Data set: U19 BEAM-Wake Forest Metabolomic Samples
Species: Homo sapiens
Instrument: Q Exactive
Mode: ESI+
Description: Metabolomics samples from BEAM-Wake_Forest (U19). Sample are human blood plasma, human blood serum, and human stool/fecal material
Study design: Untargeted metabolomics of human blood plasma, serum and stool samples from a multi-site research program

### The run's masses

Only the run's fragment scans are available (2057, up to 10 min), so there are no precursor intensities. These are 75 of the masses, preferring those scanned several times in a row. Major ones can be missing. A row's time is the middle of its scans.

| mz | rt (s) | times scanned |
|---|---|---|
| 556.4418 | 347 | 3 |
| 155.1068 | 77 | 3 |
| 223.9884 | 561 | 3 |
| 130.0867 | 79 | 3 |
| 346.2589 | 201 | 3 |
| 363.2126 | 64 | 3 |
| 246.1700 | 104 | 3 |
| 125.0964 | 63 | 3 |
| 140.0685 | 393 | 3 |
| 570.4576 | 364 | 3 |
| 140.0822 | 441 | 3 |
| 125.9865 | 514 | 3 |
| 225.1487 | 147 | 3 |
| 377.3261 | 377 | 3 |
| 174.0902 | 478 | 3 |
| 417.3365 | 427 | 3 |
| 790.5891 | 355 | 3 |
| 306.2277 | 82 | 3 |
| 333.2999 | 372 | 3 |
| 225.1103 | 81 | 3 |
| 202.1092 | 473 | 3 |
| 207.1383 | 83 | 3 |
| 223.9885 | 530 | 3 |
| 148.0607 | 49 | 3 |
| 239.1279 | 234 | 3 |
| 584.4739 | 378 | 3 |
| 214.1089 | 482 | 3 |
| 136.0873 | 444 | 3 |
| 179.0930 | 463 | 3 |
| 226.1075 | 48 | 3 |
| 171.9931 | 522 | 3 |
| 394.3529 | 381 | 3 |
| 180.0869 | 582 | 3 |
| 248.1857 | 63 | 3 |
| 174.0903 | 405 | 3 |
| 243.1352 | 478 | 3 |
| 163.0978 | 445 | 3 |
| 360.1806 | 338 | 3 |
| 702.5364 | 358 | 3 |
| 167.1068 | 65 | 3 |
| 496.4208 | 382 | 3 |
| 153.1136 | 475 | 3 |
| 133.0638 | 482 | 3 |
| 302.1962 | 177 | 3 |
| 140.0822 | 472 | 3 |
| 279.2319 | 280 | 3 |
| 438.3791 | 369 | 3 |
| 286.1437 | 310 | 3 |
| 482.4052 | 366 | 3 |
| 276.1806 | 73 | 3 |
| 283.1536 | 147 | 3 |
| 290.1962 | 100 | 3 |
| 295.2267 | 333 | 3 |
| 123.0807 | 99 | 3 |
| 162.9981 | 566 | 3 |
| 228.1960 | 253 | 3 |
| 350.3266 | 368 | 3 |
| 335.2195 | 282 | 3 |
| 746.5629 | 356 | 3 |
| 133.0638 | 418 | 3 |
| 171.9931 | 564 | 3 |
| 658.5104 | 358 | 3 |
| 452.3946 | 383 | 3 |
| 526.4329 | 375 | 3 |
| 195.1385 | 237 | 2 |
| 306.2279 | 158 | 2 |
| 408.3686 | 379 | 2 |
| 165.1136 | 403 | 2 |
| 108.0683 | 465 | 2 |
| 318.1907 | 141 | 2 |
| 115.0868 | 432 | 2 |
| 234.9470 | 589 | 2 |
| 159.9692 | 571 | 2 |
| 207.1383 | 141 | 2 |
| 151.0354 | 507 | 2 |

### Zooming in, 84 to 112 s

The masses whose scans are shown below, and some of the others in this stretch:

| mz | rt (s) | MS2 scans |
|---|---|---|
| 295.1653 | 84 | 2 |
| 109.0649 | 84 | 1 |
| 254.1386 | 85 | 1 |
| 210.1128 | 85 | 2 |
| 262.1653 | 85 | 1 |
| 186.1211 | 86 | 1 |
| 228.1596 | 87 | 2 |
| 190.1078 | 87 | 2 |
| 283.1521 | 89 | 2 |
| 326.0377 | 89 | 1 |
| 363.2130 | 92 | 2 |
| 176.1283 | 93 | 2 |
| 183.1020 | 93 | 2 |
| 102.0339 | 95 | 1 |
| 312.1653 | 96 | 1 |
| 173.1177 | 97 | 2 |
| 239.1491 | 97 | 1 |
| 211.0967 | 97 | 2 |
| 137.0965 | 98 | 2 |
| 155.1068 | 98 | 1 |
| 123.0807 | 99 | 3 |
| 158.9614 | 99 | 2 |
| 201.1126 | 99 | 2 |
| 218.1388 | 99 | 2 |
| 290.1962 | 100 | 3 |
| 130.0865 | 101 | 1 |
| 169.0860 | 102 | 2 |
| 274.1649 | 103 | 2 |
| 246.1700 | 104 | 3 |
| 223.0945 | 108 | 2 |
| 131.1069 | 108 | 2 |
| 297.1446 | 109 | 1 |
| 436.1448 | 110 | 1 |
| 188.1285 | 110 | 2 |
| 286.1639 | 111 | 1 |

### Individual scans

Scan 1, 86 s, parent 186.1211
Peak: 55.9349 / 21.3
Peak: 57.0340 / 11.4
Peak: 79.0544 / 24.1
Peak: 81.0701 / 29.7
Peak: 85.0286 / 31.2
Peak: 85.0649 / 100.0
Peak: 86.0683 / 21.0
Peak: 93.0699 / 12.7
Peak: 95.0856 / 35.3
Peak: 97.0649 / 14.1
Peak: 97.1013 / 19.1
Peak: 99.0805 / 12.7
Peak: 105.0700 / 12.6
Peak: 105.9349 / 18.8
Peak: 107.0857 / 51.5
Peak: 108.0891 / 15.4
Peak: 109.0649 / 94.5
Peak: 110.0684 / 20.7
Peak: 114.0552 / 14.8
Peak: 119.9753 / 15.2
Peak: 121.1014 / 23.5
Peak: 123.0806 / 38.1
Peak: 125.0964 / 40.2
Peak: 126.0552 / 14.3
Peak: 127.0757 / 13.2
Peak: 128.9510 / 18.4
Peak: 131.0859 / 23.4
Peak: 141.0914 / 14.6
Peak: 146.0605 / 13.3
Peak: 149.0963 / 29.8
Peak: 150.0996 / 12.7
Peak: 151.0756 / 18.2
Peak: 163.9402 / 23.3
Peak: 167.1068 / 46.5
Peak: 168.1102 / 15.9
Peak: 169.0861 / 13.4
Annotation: Ion C10H17O3+, likely [M+H]+ of C10H16O3; structure open. What was isolated is the M+1 isotope of that ion.

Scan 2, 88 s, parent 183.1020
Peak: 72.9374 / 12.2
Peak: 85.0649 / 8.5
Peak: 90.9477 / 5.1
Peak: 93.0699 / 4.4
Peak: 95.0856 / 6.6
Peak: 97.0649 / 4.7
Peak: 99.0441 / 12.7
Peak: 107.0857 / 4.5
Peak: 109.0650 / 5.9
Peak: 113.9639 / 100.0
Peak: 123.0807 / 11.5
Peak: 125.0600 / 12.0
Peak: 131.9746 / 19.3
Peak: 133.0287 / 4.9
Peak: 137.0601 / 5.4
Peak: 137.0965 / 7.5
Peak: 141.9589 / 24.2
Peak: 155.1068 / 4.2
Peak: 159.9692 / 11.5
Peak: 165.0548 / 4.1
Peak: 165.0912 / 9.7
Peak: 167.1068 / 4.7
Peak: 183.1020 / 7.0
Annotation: Ion C10H15O3+, likely [M+H]+ of C10H14O3; structure open. Much of the strong signal is not assigned to this ion.

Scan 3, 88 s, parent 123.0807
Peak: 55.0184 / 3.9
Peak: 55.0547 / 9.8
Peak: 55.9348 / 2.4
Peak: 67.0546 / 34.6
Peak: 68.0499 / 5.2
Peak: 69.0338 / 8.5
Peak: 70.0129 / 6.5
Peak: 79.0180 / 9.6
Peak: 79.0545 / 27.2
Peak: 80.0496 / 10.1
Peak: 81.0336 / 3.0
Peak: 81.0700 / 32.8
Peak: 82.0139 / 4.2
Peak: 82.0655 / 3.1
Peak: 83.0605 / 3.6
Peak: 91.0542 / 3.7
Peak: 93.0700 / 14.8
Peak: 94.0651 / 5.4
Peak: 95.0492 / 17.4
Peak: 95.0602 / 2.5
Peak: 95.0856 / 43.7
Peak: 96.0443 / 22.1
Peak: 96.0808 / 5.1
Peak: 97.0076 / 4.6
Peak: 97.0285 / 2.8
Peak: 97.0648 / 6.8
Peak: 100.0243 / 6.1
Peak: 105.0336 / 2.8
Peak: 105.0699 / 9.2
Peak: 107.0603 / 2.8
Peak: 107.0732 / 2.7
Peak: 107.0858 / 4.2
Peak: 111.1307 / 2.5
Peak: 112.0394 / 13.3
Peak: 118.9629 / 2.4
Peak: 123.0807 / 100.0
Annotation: Ion C8H11O+, likely [M+H]+ of C8H10O; structure open.
Fragment ions:
123.0807 = C8H11O+ precursor
105.0699 = C8H9+
97.0648 = C6H9O+
95.0856 = C7H11+
95.0492 = C6H7O+
93.0700 = C7H9+
91.0542 = C7H7+
81.0700 = C6H9+
81.0336 = C5H5O+
79.0545 = C6H7+
79.0180 = C5H3O+
69.0338 = C4H5O+
67.0546 = C5H7+
55.0547 = C4H7+
55.0184 = C3H3O+

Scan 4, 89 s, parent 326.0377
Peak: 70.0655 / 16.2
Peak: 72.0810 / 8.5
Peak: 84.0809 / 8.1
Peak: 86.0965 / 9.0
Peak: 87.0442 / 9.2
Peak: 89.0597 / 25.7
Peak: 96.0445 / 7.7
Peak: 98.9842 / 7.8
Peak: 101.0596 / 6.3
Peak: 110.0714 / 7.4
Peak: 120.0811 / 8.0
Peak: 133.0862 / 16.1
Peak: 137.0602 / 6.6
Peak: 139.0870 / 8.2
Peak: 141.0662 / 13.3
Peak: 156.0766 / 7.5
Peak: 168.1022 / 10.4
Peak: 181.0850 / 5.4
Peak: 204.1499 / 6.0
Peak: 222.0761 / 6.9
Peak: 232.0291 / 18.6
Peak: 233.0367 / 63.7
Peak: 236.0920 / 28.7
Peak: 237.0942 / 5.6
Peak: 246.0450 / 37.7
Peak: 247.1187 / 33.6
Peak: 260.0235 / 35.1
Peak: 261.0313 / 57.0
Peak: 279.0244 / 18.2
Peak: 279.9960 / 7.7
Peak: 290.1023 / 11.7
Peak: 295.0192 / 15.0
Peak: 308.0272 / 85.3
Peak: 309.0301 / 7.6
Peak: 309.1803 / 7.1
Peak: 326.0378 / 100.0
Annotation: Likely Urothion, CSc1c(C(O)CO)sc2nc3nc(N)[nH]c(=O)c3nc12 (C11H11N5O3S2, [M+H]+).
Fragment ions:
326.0378 = C11H12N5O3S2+ precursor
308.0272 = C11H10N5O2S2+
295.0192 = C10H9N5O2S2+•
279.9960 = C9H6N5O2S2+
279.0244 = C10H9N5OS2+•
261.0313 = C10H7N5O2S+•
260.0235 = C10H6N5O2S+
246.0450 = C10H8N5OS+
233.0367 = C9H7N5OS+•
232.0291 = C9H6N5OS+
141.0662 = C6H9N2O2+
137.0602 = C8H9O2+
120.0811 = C8H10N+
110.0714 = C5H8N3+
101.0596 = C5H9O2+
96.0445 = C5H6NO+
87.0442 = C4H7O2+
70.0655 = C4H8N+
Structure candidates for C11H11N5O3S2 [M+H]+, most likely first:
70% Urothion, CSc1c(C(O)CO)sc2nc3nc(N)[nH]c(=O)c3nc12
30% something else

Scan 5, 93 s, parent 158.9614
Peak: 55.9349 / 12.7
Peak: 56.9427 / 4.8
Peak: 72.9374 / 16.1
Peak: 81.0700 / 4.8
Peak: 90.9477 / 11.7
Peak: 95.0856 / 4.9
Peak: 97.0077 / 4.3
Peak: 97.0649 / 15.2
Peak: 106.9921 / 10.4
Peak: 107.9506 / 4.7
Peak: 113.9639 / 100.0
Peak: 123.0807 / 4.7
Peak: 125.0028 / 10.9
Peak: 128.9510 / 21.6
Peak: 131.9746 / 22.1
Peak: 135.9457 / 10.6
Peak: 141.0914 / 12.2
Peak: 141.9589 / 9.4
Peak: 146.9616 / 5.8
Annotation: Reads as salt cluster ion.

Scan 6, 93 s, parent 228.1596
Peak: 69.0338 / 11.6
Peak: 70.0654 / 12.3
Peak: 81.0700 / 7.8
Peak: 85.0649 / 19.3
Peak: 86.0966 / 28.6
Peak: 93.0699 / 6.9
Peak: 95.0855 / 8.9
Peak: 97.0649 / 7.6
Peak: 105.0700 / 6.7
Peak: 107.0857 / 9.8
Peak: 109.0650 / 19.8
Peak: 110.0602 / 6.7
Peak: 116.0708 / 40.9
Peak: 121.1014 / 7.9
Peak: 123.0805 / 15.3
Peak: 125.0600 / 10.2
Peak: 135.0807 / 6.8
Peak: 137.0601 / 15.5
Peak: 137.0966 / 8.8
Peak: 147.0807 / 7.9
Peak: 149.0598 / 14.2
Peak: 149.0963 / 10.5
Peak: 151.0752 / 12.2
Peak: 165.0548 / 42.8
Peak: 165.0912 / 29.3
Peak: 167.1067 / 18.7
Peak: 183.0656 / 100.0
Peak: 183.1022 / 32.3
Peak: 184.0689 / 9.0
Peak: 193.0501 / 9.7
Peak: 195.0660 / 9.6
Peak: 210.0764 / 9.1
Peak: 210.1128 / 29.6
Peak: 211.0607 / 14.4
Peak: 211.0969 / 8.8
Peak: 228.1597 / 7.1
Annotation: Best ion formula, uncertain: C12H22NO3+.
Fragment ions:
228.1597 = C12H22NO3+ precursor
183.1022 = C10H15O3+
167.1067 = C10H15O2+
165.0912 = C10H13O2+
151.0752 = C9H11O2+
149.0963 = C10H13O+
147.0807 = C10H11O+
137.0966 = C9H13O+
135.0807 = C9H11O+
125.0600 = C7H9O2+
123.0805 = C8H11O+
121.1014 = C9H13+
109.0650 = C7H9O+
107.0857 = C8H11+
105.0700 = C8H9+
97.0649 = C6H9O+
95.0855 = C7H11+
93.0699 = C7H9+
85.0649 = C5H9O+
81.0700 = C6H9+
69.0338 = C4H5O+

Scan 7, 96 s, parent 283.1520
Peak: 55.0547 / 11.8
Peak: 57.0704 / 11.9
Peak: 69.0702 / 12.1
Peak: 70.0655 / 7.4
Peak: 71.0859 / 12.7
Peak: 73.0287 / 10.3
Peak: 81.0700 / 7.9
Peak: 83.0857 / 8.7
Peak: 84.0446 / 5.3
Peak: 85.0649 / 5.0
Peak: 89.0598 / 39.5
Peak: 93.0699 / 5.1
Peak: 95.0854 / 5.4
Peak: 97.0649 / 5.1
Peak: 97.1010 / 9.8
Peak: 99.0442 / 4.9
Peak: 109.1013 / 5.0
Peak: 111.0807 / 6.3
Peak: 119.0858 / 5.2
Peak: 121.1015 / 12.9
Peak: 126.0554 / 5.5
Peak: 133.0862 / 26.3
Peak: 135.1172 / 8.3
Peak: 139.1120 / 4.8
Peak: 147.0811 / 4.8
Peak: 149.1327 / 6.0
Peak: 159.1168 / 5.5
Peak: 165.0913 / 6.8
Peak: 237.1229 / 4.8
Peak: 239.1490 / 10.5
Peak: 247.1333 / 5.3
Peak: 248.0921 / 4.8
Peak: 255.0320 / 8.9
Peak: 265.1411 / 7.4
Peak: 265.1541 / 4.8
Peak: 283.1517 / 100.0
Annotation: Mass differences fit H2O to 265.1411. Small ions: 159.1168 C12H15+, 139.1120 C9H15O+, 133.0862 C6H13O3+, 121.1015 C9H13+, 119.0858 C9H11+, 111.0807 C7H11O+, 109.1013 C8H13+, 99.0442 C5H7O2+, 97.1010 C7H13+, 97.0649 C6H9O+, 95.0854 C7H11+, 93.0699 C7H9+, 89.0598 C4H9O2+, 85.0649 C5H9O+, 84.0446 C4H6NO+, 83.0857 C6H11+, 81.0700 C6H9+, 73.0287 C3H5O2+, 71.0859 C5H11+, 70.0655 C4H8N+, 69.0702 C5H9+, 57.0704 C4H9+, 55.0547 C4H7+. Often a marker: 133.0862 (polyethylene glycol unit), 89.0598 (polyethylene glycol unit), 70.0655 (proline immonium); isomers are possible.

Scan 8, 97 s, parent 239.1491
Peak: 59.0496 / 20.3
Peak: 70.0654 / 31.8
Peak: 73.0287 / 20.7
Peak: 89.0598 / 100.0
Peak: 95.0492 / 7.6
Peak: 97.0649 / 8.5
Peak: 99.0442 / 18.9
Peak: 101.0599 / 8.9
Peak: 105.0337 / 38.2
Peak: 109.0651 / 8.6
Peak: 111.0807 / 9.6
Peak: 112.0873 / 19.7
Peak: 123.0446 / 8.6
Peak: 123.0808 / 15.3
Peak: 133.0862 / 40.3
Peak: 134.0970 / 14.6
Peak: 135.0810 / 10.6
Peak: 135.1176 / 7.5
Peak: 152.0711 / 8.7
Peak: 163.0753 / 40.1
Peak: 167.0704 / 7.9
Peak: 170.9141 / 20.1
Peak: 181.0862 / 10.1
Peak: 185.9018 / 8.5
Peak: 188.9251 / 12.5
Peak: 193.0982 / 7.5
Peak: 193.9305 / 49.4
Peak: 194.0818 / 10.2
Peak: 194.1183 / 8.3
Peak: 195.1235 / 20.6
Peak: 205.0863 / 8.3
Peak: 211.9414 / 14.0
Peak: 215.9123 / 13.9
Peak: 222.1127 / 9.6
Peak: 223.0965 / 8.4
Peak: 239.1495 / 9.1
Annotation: Small ions: 152.0711 C8H10NO2+, 135.1176 C10H15+, 134.0970 C9H12N+, 133.0862 C6H13O3+, 112.0873 C5H10N3+, 89.0598 C4H9O2+, 70.0654 C4H8N+, 59.0496 C3H7O+. Often a marker: 133.0862 (polyethylene glycol unit), 89.0598 (polyethylene glycol unit), 70.0654 (proline immonium); isomers are possible.

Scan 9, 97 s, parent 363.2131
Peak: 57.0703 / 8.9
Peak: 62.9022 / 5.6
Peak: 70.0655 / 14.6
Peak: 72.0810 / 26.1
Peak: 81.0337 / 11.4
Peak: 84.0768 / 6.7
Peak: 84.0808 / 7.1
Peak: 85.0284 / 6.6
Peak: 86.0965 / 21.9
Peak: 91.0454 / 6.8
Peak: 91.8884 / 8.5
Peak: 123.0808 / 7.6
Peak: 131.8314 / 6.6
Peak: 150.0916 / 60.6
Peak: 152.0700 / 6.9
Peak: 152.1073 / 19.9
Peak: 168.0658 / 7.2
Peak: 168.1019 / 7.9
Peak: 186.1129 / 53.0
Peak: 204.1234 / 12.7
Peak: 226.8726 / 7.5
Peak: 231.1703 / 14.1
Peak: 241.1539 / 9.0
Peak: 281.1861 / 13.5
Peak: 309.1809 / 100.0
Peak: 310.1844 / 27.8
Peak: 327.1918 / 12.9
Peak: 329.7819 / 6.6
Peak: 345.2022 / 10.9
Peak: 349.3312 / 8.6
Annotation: Best ion formula, uncertain: C16H31N2O7+. A better scan would help confirm this.
Fragment ions:
345.2022 = C16H29N2O6+
327.1918 = C16H27N2O5+
309.1809 = C16H25N2O4+
281.1861 = C15H25N2O3+
231.1703 = C11H23N2O3+
204.1234 = C9H18NO4+
186.1129 = C9H16NO3+
168.1019 = C9H14NO2+
168.0658 = C8H10NO3+
152.1073 = C9H14NO+
152.0700 = C8H10NO2+
150.0916 = C9H12NO+
123.0808 = C8H11O+
86.0965 = C5H12N+
85.0284 = C4H5O2+
84.0808 = C5H10N+
81.0337 = C5H5O+
72.0810 = C4H10N+
70.0655 = C4H8N+
57.0703 = C4H9+

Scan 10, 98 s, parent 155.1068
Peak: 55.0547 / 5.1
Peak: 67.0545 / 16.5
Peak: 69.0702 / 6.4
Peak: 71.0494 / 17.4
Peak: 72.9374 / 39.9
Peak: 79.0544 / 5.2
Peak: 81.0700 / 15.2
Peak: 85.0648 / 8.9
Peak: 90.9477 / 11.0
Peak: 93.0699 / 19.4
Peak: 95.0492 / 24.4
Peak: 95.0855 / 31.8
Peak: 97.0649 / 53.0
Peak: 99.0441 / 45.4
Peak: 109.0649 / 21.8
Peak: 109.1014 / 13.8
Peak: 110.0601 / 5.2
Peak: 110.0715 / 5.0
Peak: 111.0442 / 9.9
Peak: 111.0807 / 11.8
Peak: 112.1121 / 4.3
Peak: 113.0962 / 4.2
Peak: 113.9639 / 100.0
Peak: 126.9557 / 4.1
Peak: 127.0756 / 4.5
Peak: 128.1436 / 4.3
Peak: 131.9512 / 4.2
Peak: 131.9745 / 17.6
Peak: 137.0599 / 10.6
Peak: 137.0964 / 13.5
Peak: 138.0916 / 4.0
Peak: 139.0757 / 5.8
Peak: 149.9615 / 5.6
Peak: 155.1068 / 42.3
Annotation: Ion C9H15O2+, likely [M+H]+ of C9H14O2; structure open.
Fragment ions:
155.1068 = C9H15O2+ precursor
139.0757 = C8H11O2+
137.0964 = C9H13O+
127.0756 = C7H11O2+
113.0962 = C7H13O+
111.0807 = C7H11O+
111.0442 = C6H7O2+
109.1014 = C8H13+
109.0649 = C7H9O+
99.0441 = C5H7O2+
97.0649 = C6H9O+
95.0855 = C7H11+
95.0492 = C6H7O+
93.0699 = C7H9+
85.0648 = C5H9O+
81.0700 = C6H9+
79.0544 = C6H7+
71.0494 = C4H7O+
69.0702 = C5H9+
67.0545 = C5H7+
55.0547 = C4H7+

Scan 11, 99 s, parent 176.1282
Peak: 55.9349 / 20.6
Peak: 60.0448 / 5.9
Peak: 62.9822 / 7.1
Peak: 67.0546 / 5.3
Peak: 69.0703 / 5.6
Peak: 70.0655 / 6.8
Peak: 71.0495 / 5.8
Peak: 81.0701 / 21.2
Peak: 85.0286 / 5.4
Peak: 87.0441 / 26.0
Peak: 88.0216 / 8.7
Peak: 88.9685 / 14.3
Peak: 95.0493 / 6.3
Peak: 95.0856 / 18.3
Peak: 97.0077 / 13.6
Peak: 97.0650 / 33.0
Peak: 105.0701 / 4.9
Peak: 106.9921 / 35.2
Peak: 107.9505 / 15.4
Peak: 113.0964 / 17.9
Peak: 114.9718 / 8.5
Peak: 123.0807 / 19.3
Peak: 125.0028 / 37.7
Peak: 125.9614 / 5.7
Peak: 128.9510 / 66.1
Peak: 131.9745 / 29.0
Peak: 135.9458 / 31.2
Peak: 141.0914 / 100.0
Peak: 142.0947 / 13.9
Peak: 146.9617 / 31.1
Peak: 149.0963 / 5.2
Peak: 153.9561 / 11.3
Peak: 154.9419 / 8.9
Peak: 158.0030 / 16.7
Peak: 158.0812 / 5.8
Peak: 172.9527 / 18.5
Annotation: Ion C8H18NO3+, likely [M+NH4]+ of C8H14O3; structure open. Much of the strong signal is not assigned to this ion.

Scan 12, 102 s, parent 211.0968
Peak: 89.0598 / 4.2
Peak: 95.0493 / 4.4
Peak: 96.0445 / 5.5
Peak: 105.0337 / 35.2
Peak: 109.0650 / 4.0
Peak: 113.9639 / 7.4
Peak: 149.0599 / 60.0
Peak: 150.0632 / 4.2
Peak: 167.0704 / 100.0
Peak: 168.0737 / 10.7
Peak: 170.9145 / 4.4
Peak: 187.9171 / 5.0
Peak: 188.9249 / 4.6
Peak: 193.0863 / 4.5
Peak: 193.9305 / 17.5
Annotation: [M+H]+ of C11H14O4; best candidate, uncertain: 2-(2-Hydroxyethoxy)ethyl benzoate, O=C(OCCOCCO)c1ccccc1.
Fragment ions:
193.0863 = C11H13O3+
167.0704 = C9H11O3+
149.0599 = C9H9O2+
109.0650 = C7H9O+
105.0337 = C7H5O+
95.0493 = C6H7O+
89.0598 = C4H9O2+
Structure candidates for C11H14O4 [M+H]+, most likely first:
54% 2-(2-Hydroxyethoxy)ethyl benzoate, O=C(OCCOCCO)c1ccccc1
46% something else

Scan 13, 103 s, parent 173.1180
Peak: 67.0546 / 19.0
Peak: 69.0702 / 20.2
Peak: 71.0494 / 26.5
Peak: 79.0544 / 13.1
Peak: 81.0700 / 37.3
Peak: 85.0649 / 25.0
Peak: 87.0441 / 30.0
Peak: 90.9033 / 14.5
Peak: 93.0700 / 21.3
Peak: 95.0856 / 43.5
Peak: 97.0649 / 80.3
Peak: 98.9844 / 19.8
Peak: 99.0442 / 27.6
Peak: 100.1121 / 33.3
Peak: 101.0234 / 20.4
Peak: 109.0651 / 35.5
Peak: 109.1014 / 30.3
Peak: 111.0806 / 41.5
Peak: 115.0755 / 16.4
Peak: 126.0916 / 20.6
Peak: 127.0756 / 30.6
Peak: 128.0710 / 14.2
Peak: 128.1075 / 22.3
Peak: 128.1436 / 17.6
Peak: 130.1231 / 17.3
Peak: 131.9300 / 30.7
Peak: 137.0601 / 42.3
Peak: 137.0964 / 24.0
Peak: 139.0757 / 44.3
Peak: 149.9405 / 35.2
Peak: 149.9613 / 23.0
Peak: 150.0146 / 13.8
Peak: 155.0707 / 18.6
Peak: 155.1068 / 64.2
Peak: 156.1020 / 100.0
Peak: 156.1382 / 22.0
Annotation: Mass differences fit H2O to 155.1068, 2 H2O to 137.0964, C2H6O to 127.0756, CH2O2 + H2O to 109.1014. Small ions: 155.1068 C9H15O2+, 128.1075 C7H14NO+, 128.0710 C6H10NO2+, 127.0756 C7H11O2+, 126.0916 C7H12NO+, 115.0755 C6H11O2+, 111.0806 C7H11O+, 109.1014 C8H13+, 101.0234 C4H5O3+, 99.0442 C5H7O2+, 97.0649 C6H9O+, 95.0856 C7H11+, 87.0441 C4H7O2+, 85.0649 C5H9O+, 81.0700 C6H9+, 71.0494 C4H7O+, 69.0702 C5H9+, 67.0546 C5H7+.

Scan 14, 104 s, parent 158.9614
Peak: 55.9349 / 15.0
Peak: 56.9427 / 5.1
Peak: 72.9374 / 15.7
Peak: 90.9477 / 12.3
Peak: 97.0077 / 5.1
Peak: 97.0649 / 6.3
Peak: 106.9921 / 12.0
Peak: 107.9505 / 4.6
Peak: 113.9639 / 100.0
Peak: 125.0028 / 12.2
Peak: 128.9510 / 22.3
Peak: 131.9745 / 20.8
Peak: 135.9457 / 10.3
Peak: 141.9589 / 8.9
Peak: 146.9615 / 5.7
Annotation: Reads as salt cluster ion.

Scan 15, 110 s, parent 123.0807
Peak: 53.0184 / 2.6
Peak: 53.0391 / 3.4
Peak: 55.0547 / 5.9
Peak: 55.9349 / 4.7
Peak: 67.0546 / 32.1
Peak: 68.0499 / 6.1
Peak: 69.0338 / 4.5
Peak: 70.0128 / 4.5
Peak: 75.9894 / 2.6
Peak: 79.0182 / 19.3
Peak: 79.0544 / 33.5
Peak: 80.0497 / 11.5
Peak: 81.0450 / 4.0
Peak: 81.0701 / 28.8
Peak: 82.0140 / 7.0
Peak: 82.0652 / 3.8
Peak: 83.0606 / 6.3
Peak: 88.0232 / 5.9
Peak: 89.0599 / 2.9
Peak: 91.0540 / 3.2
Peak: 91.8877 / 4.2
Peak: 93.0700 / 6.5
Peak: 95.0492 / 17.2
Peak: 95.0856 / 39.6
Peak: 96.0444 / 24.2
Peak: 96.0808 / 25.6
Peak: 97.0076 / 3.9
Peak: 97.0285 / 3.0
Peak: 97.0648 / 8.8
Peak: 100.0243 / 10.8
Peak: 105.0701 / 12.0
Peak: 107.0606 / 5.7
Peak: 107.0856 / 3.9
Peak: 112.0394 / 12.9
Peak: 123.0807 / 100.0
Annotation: Ion C8H11O+, likely [M+H]+ of C8H10O; structure open.
Fragment ions:
123.0807 = C8H11O+ precursor
105.0701 = C8H9+
97.0648 = C6H9O+
95.0856 = C7H11+
95.0492 = C6H7O+
93.0700 = C7H9+
91.0540 = C7H7+
81.0701 = C6H9+
79.0544 = C6H7+
79.0182 = C5H3O+
69.0338 = C4H5O+
67.0546 = C5H7+
55.0547 = C4H7+
53.0391 = C4H5+

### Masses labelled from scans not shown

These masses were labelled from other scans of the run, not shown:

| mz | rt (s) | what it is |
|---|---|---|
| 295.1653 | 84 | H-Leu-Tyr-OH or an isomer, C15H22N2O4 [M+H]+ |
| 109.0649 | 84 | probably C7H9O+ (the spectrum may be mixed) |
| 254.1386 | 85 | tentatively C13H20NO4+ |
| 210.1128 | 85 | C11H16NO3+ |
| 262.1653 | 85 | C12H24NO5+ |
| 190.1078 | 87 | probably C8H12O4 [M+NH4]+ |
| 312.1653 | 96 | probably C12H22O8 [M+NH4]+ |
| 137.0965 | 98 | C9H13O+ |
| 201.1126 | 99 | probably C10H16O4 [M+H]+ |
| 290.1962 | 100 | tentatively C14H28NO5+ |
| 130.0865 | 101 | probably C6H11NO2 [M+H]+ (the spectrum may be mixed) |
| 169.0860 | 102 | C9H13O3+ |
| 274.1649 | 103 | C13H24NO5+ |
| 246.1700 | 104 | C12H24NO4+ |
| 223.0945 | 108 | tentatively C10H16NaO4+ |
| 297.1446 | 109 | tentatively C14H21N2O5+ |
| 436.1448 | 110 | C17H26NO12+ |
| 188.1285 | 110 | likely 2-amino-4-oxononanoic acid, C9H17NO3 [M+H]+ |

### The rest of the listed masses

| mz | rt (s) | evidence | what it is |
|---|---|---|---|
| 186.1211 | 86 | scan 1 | perhaps an isotope peak of C10H17O3+ |
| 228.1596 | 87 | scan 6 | tentatively C12H22NO3+ |
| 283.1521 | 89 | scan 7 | unassigned |
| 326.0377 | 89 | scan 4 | likely Urothion, C11H11N5O3S2 [M+H]+ |
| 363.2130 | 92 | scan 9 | tentatively C16H31N2O7+ |
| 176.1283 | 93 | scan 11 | probably C8H14O3 [M+NH4]+ (the spectrum may be mixed) |
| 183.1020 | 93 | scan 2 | probably C10H14O3 [M+H]+ (the spectrum may be mixed) |
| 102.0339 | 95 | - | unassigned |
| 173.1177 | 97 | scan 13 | unassigned |
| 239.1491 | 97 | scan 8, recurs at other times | unassigned (perhaps background, or a peak's tail) |
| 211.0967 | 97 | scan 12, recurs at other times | tentatively 2-(2-Hydroxyethoxy)ethyl benzoate, C11H14O4 [M+H]+, usually a lab contaminant (perhaps background, or a peak's tail) |
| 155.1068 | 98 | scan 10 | probably C9H14O2 [M+H]+ |
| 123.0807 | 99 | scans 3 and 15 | probably C8H10O [M+H]+ |
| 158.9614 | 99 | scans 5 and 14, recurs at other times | probably a salt cluster ion (perhaps background, or a peak's tail) |
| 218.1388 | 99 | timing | probably [M+NH4]+ of the molecule that gives 201.1126 (C10H16O4) |
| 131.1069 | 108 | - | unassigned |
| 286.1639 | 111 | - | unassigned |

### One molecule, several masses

- At 99 s, 2 masses probably come from one molecule, C10H16O4: 201.1126 [M+H]+ and 218.1388 [M+NH4]+.